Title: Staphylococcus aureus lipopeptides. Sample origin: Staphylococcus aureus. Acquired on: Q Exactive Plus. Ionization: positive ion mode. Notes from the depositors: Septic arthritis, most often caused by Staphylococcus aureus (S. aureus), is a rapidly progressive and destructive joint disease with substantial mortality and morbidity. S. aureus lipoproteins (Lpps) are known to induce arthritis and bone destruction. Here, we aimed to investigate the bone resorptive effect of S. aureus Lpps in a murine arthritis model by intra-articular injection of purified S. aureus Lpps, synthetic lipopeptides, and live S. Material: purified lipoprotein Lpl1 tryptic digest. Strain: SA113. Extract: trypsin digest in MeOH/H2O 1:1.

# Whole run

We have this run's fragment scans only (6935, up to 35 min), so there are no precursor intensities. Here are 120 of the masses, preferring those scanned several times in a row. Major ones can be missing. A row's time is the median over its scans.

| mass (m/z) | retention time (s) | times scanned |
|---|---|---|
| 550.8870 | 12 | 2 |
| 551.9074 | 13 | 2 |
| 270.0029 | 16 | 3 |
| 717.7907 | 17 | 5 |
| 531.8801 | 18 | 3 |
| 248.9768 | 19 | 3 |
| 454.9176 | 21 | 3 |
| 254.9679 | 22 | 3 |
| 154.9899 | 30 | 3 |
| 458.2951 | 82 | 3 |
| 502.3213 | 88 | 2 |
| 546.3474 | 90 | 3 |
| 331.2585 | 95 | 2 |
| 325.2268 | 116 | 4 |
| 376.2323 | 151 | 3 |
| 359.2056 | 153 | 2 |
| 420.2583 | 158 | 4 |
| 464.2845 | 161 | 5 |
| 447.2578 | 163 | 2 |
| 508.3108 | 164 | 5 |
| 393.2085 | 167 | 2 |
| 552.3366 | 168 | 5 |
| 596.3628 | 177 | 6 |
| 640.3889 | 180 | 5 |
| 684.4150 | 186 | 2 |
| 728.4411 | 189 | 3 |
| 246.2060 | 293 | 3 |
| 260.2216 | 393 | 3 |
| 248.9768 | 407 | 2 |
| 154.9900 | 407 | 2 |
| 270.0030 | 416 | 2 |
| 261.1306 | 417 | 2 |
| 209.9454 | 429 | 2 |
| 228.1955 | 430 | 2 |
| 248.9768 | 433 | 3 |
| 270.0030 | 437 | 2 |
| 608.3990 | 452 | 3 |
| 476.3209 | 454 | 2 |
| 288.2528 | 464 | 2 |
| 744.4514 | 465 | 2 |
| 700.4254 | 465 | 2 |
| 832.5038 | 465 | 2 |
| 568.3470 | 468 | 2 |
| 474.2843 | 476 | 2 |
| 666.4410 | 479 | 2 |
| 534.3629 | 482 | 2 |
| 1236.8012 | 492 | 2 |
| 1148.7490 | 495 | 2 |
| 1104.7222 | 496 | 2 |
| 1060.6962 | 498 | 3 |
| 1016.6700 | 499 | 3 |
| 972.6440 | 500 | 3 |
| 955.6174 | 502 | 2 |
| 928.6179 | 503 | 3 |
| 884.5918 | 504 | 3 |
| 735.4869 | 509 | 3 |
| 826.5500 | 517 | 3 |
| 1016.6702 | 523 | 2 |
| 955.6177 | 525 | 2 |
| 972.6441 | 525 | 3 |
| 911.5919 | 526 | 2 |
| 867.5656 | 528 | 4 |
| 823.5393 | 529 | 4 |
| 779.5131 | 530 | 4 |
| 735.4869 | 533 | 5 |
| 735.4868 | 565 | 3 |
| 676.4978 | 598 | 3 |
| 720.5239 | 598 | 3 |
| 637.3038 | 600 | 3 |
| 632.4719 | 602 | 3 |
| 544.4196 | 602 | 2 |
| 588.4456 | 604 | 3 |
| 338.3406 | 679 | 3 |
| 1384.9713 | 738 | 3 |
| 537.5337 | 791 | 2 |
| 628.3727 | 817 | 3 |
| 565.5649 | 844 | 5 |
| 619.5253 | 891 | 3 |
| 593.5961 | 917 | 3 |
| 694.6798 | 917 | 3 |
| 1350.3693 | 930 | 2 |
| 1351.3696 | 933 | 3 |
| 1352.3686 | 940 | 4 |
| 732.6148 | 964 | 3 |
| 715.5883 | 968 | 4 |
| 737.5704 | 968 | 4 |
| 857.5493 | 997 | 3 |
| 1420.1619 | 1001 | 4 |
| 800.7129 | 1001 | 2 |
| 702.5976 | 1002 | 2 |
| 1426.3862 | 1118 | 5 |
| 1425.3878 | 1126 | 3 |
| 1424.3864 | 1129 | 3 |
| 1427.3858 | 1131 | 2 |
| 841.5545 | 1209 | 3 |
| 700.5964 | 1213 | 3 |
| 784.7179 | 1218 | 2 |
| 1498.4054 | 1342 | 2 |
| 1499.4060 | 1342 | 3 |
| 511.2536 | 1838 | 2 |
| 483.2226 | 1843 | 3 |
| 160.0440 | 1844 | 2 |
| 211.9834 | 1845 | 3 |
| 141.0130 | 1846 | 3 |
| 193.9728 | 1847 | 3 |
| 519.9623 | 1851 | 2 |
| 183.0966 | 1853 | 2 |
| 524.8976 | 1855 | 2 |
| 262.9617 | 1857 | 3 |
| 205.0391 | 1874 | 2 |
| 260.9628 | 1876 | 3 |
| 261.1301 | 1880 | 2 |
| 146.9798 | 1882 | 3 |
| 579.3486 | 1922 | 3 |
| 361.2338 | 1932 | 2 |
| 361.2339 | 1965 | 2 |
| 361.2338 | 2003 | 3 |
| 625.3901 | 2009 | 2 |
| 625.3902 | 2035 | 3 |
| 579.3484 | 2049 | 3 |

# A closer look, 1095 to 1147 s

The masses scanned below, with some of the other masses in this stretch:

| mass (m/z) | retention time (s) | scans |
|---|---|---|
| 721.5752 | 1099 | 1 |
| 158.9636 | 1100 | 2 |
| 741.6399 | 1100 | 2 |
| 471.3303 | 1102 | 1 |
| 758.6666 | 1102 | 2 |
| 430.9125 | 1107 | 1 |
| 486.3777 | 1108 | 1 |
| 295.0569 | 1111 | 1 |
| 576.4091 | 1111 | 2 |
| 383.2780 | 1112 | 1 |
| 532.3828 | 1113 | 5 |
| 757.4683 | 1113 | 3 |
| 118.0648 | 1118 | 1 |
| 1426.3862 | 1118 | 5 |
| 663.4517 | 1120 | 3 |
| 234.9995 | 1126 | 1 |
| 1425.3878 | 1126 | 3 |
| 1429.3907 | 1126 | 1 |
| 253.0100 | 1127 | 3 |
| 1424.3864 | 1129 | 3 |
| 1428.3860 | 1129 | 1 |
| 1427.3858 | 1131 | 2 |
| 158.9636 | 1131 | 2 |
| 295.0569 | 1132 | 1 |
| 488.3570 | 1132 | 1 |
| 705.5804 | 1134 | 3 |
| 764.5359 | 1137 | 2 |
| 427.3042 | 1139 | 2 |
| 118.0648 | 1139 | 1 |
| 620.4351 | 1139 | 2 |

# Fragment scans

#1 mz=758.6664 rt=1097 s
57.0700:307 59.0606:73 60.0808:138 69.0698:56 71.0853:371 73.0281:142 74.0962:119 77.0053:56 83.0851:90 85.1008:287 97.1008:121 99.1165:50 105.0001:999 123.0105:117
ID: Formula candidates: C45H92NO5S+, score 0.34. By mass alone: 97.1008 C7H13+, 85.1008 C6H13+, 83.0851 C6H11+, 74.0962 C4H12N+, 73.0281 C3H5O2+, 71.0853 C5H11+, 69.0698 C5H9+, 60.0808 C3H10N+, 59.0606 C2H7N2+, 57.0700 C4H9+.

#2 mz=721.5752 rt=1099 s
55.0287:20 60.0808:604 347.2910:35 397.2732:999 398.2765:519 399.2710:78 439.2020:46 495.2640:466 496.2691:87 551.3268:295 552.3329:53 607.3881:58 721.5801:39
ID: Tentative composition C42H82NaO5S+. This ion alone may not settle the call. Some main peaks are unassigned, so the spectrum may be mixed.

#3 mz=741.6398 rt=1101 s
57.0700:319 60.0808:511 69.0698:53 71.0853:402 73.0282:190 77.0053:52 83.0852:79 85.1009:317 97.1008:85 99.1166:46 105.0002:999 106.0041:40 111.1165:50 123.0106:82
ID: By mass alone: 97.1008 C7H13+, 85.1009 C6H13+, 83.0852 C6H11+, 73.0282 C3H5O2+, 71.0853 C5H11+, 69.0698 C5H9+, 60.0808 C3H10N+, 57.0700 C4H9+.

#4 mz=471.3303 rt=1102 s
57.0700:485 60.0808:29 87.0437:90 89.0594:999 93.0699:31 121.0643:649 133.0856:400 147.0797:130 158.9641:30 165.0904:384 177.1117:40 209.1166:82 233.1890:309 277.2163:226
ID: Tentatively CC(C)(C)CC(C)(C)c1ccc(OCCOCCOCCOCCOCCOCCO)cc1 (C26H46O7, [M+H]+). (p = 0.56). Likely class: Benzene and substituted derivatives.
Peaks: m/z 57.0700 C4H9+ | m/z 87.0437 C4H7O2+ | m/z 121.0643 C8H9O+ | m/z 147.0797 C10H11O+ | m/z 165.0904 C10H13O2+ | m/z 209.1166 C12H17O3+ | m/z 233.1890 C16H25O+
Possible structures for C26H46O7 [M+H]+ (probability): CC(C)(C)CC(C)(C)c1ccc(OCCOCCOCCOCCOCCOCCO)cc1: 0.56 | none of these: 0.44

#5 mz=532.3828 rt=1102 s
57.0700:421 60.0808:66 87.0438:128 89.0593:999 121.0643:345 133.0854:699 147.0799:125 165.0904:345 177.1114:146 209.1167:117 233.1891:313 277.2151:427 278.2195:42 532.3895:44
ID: [M+NH4]+ of C28H50O8, probably CC(C)(C)CC(C)(C)c1ccc(OCCOCCOCCOCCOCCOCCOCCO)cc1. (p = 0.78). Likely class: Benzene and substituted derivatives.
Peaks: m/z 57.0700 C4H9+ (piece *C(C)(C)C) | m/z 87.0438 C4H7O2+ | m/z 121.0643 C8H9O+ | m/z 147.0799 C10H11O+ | m/z 165.0904 C10H13O2+ | m/z 209.1167 C12H17O3+ | m/z 233.1891 C16H25O+ (piece *CCOc1ccc(C(C)(C)CC(C)(C)C)cc1) | m/z 277.2151 C18H29O2+ (piece *CCOCCOc1ccc(C(C)(C)CC(C)(C)C)cc1)
Possible structures for C28H50O8 [M+NH4]+ (probability): CC(C)(C)CC(C)(C)c1ccc(OCCOCCOCCOCCOCCOCCOCCO)cc1: 0.78 | none of these: 0.22

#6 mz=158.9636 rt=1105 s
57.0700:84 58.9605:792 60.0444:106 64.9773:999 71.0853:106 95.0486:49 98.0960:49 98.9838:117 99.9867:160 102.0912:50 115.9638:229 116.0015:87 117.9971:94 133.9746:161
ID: Unknown.

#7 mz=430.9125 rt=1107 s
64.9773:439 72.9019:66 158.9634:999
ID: Likely salt cluster ion. (p = 0.65)

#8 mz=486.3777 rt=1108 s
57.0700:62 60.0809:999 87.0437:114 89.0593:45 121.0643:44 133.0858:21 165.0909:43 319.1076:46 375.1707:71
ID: Tentative composition C27H52NO6+. This spectrum alone may not be enough to confirm it. (p = 0.56).
Peaks: m/z 57.0700 C4H9+ | m/z 87.0437 C4H7O2+ | m/z 121.0643 C8H9O+ | m/z 165.0909 C10H13O2+

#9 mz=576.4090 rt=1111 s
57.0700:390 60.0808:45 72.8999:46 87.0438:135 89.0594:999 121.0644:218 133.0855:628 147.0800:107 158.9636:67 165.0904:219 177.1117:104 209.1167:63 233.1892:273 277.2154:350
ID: [M+NH4]+ of C30H54O9; a weak lead is Anapoe-X-114, CC(C)(C)CC(C)(C)c1ccc(OCCOCCOCCOCCOCCOCCOCCOCCO)cc1 or something close to it. (p = 0.52).
Peaks: m/z 57.0700 C4H9+ | m/z 87.0438 C4H7O2+ | m/z 89.0594 C4H9O2+ | m/z 121.0644 C8H9O+ | m/z 133.0855 C6H13O3+ | m/z 147.0800 C10H11O+ | m/z 165.0904 C10H13O2+ | m/z 177.1117 C8H17O4+ | m/z 209.1167 C12H17O3+ | m/z 233.1892 C16H25O+ | m/z 277.2154 C18H29O2+
Possible structures for C30H54O9 [M+NH4]+ (probability): Anapoe-X-114, CC(C)(C)CC(C)(C)c1ccc(OCCOCCOCCOCCOCCOCCOCCOCCO)cc1: 0.38 | CCCCCCCCc1ccc(OCCOCCOCCOCCOCCOCCOCCOCCO)cc1: 0.11 | none of these: 0.51

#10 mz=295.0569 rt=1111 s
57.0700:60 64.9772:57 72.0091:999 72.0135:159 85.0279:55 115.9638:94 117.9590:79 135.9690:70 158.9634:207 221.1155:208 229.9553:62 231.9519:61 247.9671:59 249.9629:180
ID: By mass alone: 85.0279 C4H5O2+, 57.0700 C4H9+.

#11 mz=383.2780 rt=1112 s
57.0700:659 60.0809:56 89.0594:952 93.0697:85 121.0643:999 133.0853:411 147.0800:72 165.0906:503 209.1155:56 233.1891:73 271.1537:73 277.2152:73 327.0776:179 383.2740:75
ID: [M+H]+ of C22H38O5, probably Triton X-45(n=4), CC(C)(C)CC(C)(C)c1ccc(OCCOCCOCCOCCO)cc1. (p = 0.75). Likely class: Benzene and substituted derivatives.
Peaks: m/z 57.0700 C4H9+ (piece *C(C)(C)C) | m/z 93.0697 C7H9+ | m/z 121.0643 C8H9O+ | m/z 147.0800 C10H11O+ | m/z 165.0906 C10H13O2+ | m/z 233.1891 C16H25O+ (piece *CCOc1ccc(C(C)(C)CC(C)(C)C)cc1) | m/z 271.1537 C14H23O5+ (piece *c1ccc(OCCOCCOCCOCCO)cc1) | m/z 277.2152 C18H29O2+ (piece *CCOCCOc1ccc(C(C)(C)CC(C)(C)C)cc1) | m/z 383.2740 C22H39O5+ precursor
Possible structures for C22H38O5 [M+H]+ (probability): Triton X-45(n=4), CC(C)(C)CC(C)(C)c1ccc(OCCOCCOCCOCCO)cc1: 0.75 | none of these: 0.25

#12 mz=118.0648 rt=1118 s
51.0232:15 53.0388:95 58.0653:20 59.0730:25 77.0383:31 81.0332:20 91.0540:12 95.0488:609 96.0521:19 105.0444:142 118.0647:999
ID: Tentative composition C8H8N+.

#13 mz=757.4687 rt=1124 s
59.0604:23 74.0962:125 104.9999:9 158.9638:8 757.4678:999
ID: Ion formula C38H70NaO13+; adduct and structure open. This ion alone may not settle the call.

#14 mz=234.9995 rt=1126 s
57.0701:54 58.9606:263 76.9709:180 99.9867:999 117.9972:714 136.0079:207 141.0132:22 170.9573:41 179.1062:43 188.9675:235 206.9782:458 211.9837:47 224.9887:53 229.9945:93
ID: Likely inorganic or metal-containing ion. (p = 0.80)

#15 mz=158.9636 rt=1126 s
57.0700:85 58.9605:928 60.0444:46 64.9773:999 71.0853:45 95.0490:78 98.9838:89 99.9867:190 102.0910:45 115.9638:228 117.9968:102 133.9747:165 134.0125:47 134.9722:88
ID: Not annotated.

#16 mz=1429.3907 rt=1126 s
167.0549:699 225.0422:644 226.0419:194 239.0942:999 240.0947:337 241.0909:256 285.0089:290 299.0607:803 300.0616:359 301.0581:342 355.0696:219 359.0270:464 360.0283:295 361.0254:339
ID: Likely siloxane background ion. (p = 0.95)

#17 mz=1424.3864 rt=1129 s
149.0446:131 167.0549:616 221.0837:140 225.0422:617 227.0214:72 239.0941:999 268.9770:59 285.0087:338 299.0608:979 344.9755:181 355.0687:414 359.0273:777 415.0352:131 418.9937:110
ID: Likely siloxane background ion. (p = 0.95)

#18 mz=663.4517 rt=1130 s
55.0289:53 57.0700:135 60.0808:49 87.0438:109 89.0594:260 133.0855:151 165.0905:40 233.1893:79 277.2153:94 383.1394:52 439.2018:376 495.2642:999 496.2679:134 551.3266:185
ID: Likely formula C42H63O4P ([M+H]+, ion C42H64O4P+). (p = 0.96).
Peaks: m/z 57.0700 C4H9+ | m/z 233.1893 C16H25O+ | m/z 383.1394 C22H24O4P+ | m/z 439.2018 C26H32O4P+ | m/z 495.2642 C30H40O4P+ | m/z 551.3266 C34H48O4P+

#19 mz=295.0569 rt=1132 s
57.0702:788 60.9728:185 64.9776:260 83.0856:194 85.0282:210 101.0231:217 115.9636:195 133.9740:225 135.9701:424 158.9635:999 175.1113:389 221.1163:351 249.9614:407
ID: By mass alone: 101.0231 C4H5O3+, 85.0282 C4H5O2+, 83.0856 C6H11+, 57.0702 C4H9+.

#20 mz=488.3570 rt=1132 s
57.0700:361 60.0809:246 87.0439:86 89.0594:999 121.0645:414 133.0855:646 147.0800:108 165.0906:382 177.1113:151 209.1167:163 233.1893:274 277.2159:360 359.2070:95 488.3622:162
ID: Ion formula C26H50NO7+; adduct and structure open. (p = 1.00). Likely class: Benzene and substituted derivatives.
Peaks: m/z 57.0700 C4H9+ | m/z 87.0439 C4H7O2+ | m/z 121.0645 C8H9O+ | m/z 147.0800 C10H11O+ | m/z 165.0906 C10H13O2+ | m/z 209.1167 C12H17O3+ | m/z 233.1893 C16H25O+ | m/z 488.3622 C26H50NO7+ precursor

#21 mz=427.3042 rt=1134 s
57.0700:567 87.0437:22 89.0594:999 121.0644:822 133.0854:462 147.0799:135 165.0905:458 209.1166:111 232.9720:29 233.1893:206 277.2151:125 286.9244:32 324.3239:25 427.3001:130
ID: Likely formula C24H42O6 ([M+H]+, ion C24H43O6+). (p = 0.99). Likely class: Benzene and substituted derivatives.
Peaks: m/z 57.0700 C4H9+ | m/z 121.0644 C8H9O+ | m/z 147.0799 C10H11O+ | m/z 165.0905 C10H13O2+ | m/z 209.1166 C12H17O3+ | m/z 233.1893 C16H25O+ | m/z 277.2151 C18H29O2+ | m/z 427.3001 C24H43O6+ precursor
Possible structures for C24H42O6 [M+H]+ (probability): CC(C)(C)CC(C)(C)c1ccc(OCCOCCOCCOCCOCCO)cc1: 0.52 | none of these: 0.48

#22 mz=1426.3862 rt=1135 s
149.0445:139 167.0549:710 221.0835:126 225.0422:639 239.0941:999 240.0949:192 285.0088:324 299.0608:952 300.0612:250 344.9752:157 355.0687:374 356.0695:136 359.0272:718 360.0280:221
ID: Likely siloxane background ion. (p = 0.95)

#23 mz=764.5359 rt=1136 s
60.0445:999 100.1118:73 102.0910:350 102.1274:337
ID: By mass alone: 102.1274 C6H16N+, 102.0910 C5H12NO+, 100.1118 C6H14N+, 60.0445 C2H6NO+.

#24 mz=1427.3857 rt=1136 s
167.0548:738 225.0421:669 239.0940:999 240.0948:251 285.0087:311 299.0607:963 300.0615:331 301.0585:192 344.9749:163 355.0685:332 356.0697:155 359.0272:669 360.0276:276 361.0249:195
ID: Likely siloxane background ion. (p = 0.95)

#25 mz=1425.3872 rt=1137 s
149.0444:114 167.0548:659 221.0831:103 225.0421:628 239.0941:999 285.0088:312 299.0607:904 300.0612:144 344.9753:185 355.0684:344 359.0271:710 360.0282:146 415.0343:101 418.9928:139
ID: Likely siloxane background ion. (p = 0.95)

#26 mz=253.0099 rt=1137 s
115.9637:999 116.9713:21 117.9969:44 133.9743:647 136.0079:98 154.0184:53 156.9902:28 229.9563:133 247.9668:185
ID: Likely inorganic or metal-containing ion. (p = 0.80)

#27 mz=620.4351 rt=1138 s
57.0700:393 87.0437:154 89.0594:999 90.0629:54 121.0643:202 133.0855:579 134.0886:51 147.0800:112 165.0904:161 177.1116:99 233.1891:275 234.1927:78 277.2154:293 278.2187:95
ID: Level 3: related to the [M+NH4]+ ion of Nonoxynol-9, CCCCCCCCCc1ccc(OCCOCCOCCOCCOCCOCCOCCOCCOCCO)cc1, with -CH2 (-14.0157 Da). Likely C32H58O10, observed as [M+NH4]+. Suggests one CH2 fewer (demethylated form or lower homolog). The link is tentative.
Peaks: m/z 57.0700 C4H9+ | m/z 87.0437 C4H7O2+ | m/z 89.0594 C4H9O2+ | m/z 121.0643 C8H9O+ | m/z 133.0855 C6H13O3+ | m/z 147.0800 C10H11O+ | m/z 165.0904 C10H13O2+ | m/z 177.1116 C8H17O4+ | m/z 233.1891 C16H25O+ | m/z 277.2154 C18H29O2+

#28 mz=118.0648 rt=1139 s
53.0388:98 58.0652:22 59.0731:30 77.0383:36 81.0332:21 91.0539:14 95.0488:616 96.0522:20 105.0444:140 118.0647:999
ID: Tentative composition C8H8N+.

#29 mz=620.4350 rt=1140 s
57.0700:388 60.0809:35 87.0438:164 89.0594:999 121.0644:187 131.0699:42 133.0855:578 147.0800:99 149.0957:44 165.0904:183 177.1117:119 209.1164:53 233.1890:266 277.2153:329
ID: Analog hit: Nonoxynol-9 | CCCCCCCCCc1ccc(OCCOCCOCCOCCOCCOCCOCCOCCOCCO)cc1 | [M+NH4]+ | delta -14.0157 | -CH2. Ion C32H62NO10+, neutral C32H58O10. Most simply one CH2 fewer (demethylated form or lower homolog), position undetermined. Treat the relationship as a lead only.
Peaks: m/z 57.0700 C4H9+ | m/z 87.0438 C4H7O2+ | m/z 89.0594 C4H9O2+ | m/z 121.0644 C8H9O+ | m/z 131.0699 C6H11O3+ | m/z 133.0855 C6H13O3+ | m/z 147.0800 C10H11O+ | m/z 149.0957 C10H13O+ | m/z 165.0904 C10H13O2+ | m/z 177.1117 C8H17O4+ | m/z 209.1164 C12H17O3+ | m/z 233.1890 C16H25O+ | m/z 277.2153 C18H29O2+

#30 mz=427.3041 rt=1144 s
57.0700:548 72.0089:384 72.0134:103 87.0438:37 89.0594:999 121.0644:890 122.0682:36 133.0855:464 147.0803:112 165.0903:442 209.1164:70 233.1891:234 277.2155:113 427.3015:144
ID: Likely formula C24H42O6 ([M+H]+, ion C24H43O6+). (p = 0.98). Likely class: Benzene and substituted derivatives.
Peaks: m/z 57.0700 C4H9+ | m/z 121.0644 C8H9O+ | m/z 147.0803 C10H11O+ | m/z 165.0903 C10H13O2+ | m/z 209.1164 C12H17O3+ | m/z 233.1891 C16H25O+ | m/z 277.2155 C18H29O2+ | m/z 427.3015 C24H43O6+ precursor
Possible structures for C24H42O6 [M+H]+ (probability): CC(C)(C)CC(C)(C)c1ccc(OCCOCCOCCOCCOCCO)cc1: 0.52 | none of these: 0.48

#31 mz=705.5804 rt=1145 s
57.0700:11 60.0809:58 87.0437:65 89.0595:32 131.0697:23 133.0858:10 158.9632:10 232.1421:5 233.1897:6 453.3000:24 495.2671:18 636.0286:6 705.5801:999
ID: By mass alone: 133.0858 C6H13O3+, 131.0697 C6H11O3+, 89.0595 C4H9O2+, 87.0437 C4H7O2+, 60.0809 C3H10N+, 57.0700 C4H9+.

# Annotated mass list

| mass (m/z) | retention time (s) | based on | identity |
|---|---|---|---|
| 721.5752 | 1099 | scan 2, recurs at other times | tentatively C42H82NaO5S+ (the spectrum may be mixed) (perhaps background, or a peak's tail) |
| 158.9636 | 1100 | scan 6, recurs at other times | unknown (perhaps background, or a peak's tail) |
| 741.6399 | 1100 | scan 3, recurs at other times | unknown (perhaps background, or a peak's tail) |
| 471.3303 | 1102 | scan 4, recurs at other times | tentatively CC(C)(C)CC(C)(C)c1ccc(OCCOCCOCCOCCOCCOCCO)cc1, C26H46O7 [M+H]+, usually a lab contaminant (perhaps background, or a peak's tail) |
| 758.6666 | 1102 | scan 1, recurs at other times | unknown (perhaps background, or a peak's tail) |
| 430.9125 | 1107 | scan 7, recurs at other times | probably a salt cluster ion (perhaps background, or a peak's tail) |
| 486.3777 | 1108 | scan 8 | tentatively C27H52NO6+ |
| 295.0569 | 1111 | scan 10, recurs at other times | unknown (perhaps background, or a peak's tail) |
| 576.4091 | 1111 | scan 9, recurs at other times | tentatively Anapoe-X-114 or an isomer, C30H54O9 [M+NH4]+, usually a lab contaminant (perhaps background, or a peak's tail) |
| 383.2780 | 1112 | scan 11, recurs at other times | likely Triton X-45(n=4), C22H38O5 [M+H]+, usually a lab contaminant (perhaps background, or a peak's tail) |
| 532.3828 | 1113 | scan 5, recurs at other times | likely CC(C)(C)CC(C)(C)c1ccc(OCCOCCOCCOCCOCCOCCOCCO)cc1, C28H50O8 [M+NH4]+, usually a lab contaminant (perhaps background, or a peak's tail) |
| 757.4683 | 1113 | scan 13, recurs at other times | probably C38H70NaO13+ (perhaps background, or a peak's tail) |
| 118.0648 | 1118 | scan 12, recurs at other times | tentatively C8H8N+ (perhaps background, or a peak's tail) |
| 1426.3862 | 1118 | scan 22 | probably a siloxane background ion |
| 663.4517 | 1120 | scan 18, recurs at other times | probably C42H63O4P [M+H]+ (perhaps background, or a peak's tail) |
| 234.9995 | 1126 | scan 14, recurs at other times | probably an inorganic or metal-containing ion (perhaps background, or a peak's tail) |
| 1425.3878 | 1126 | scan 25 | probably a siloxane background ion |
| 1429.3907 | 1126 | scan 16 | probably a siloxane background ion |
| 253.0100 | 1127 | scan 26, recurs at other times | probably an inorganic or metal-containing ion (perhaps background, or a peak's tail) |
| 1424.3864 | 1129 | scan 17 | probably a siloxane background ion |
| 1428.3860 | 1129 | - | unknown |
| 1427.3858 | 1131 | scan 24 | probably a siloxane background ion |
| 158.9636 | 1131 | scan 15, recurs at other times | unknown (perhaps background, or a peak's tail) |
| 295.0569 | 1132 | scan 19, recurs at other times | unknown (perhaps background, or a peak's tail) |
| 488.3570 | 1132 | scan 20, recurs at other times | C26H50NO7+ (perhaps background, or a peak's tail) |
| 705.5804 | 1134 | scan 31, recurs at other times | unknown (perhaps background, or a peak's tail) |
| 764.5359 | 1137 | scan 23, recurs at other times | unknown (perhaps background, or a peak's tail) |
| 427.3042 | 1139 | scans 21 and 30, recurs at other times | probably C24H42O6 [M+H]+ (perhaps background, or a peak's tail) |
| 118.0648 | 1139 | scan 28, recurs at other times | tentatively C8H8N+ (perhaps background, or a peak's tail) |
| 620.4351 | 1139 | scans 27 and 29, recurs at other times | probably C32H58O10 [M+NH4]+ (perhaps background, or a peak's tail) |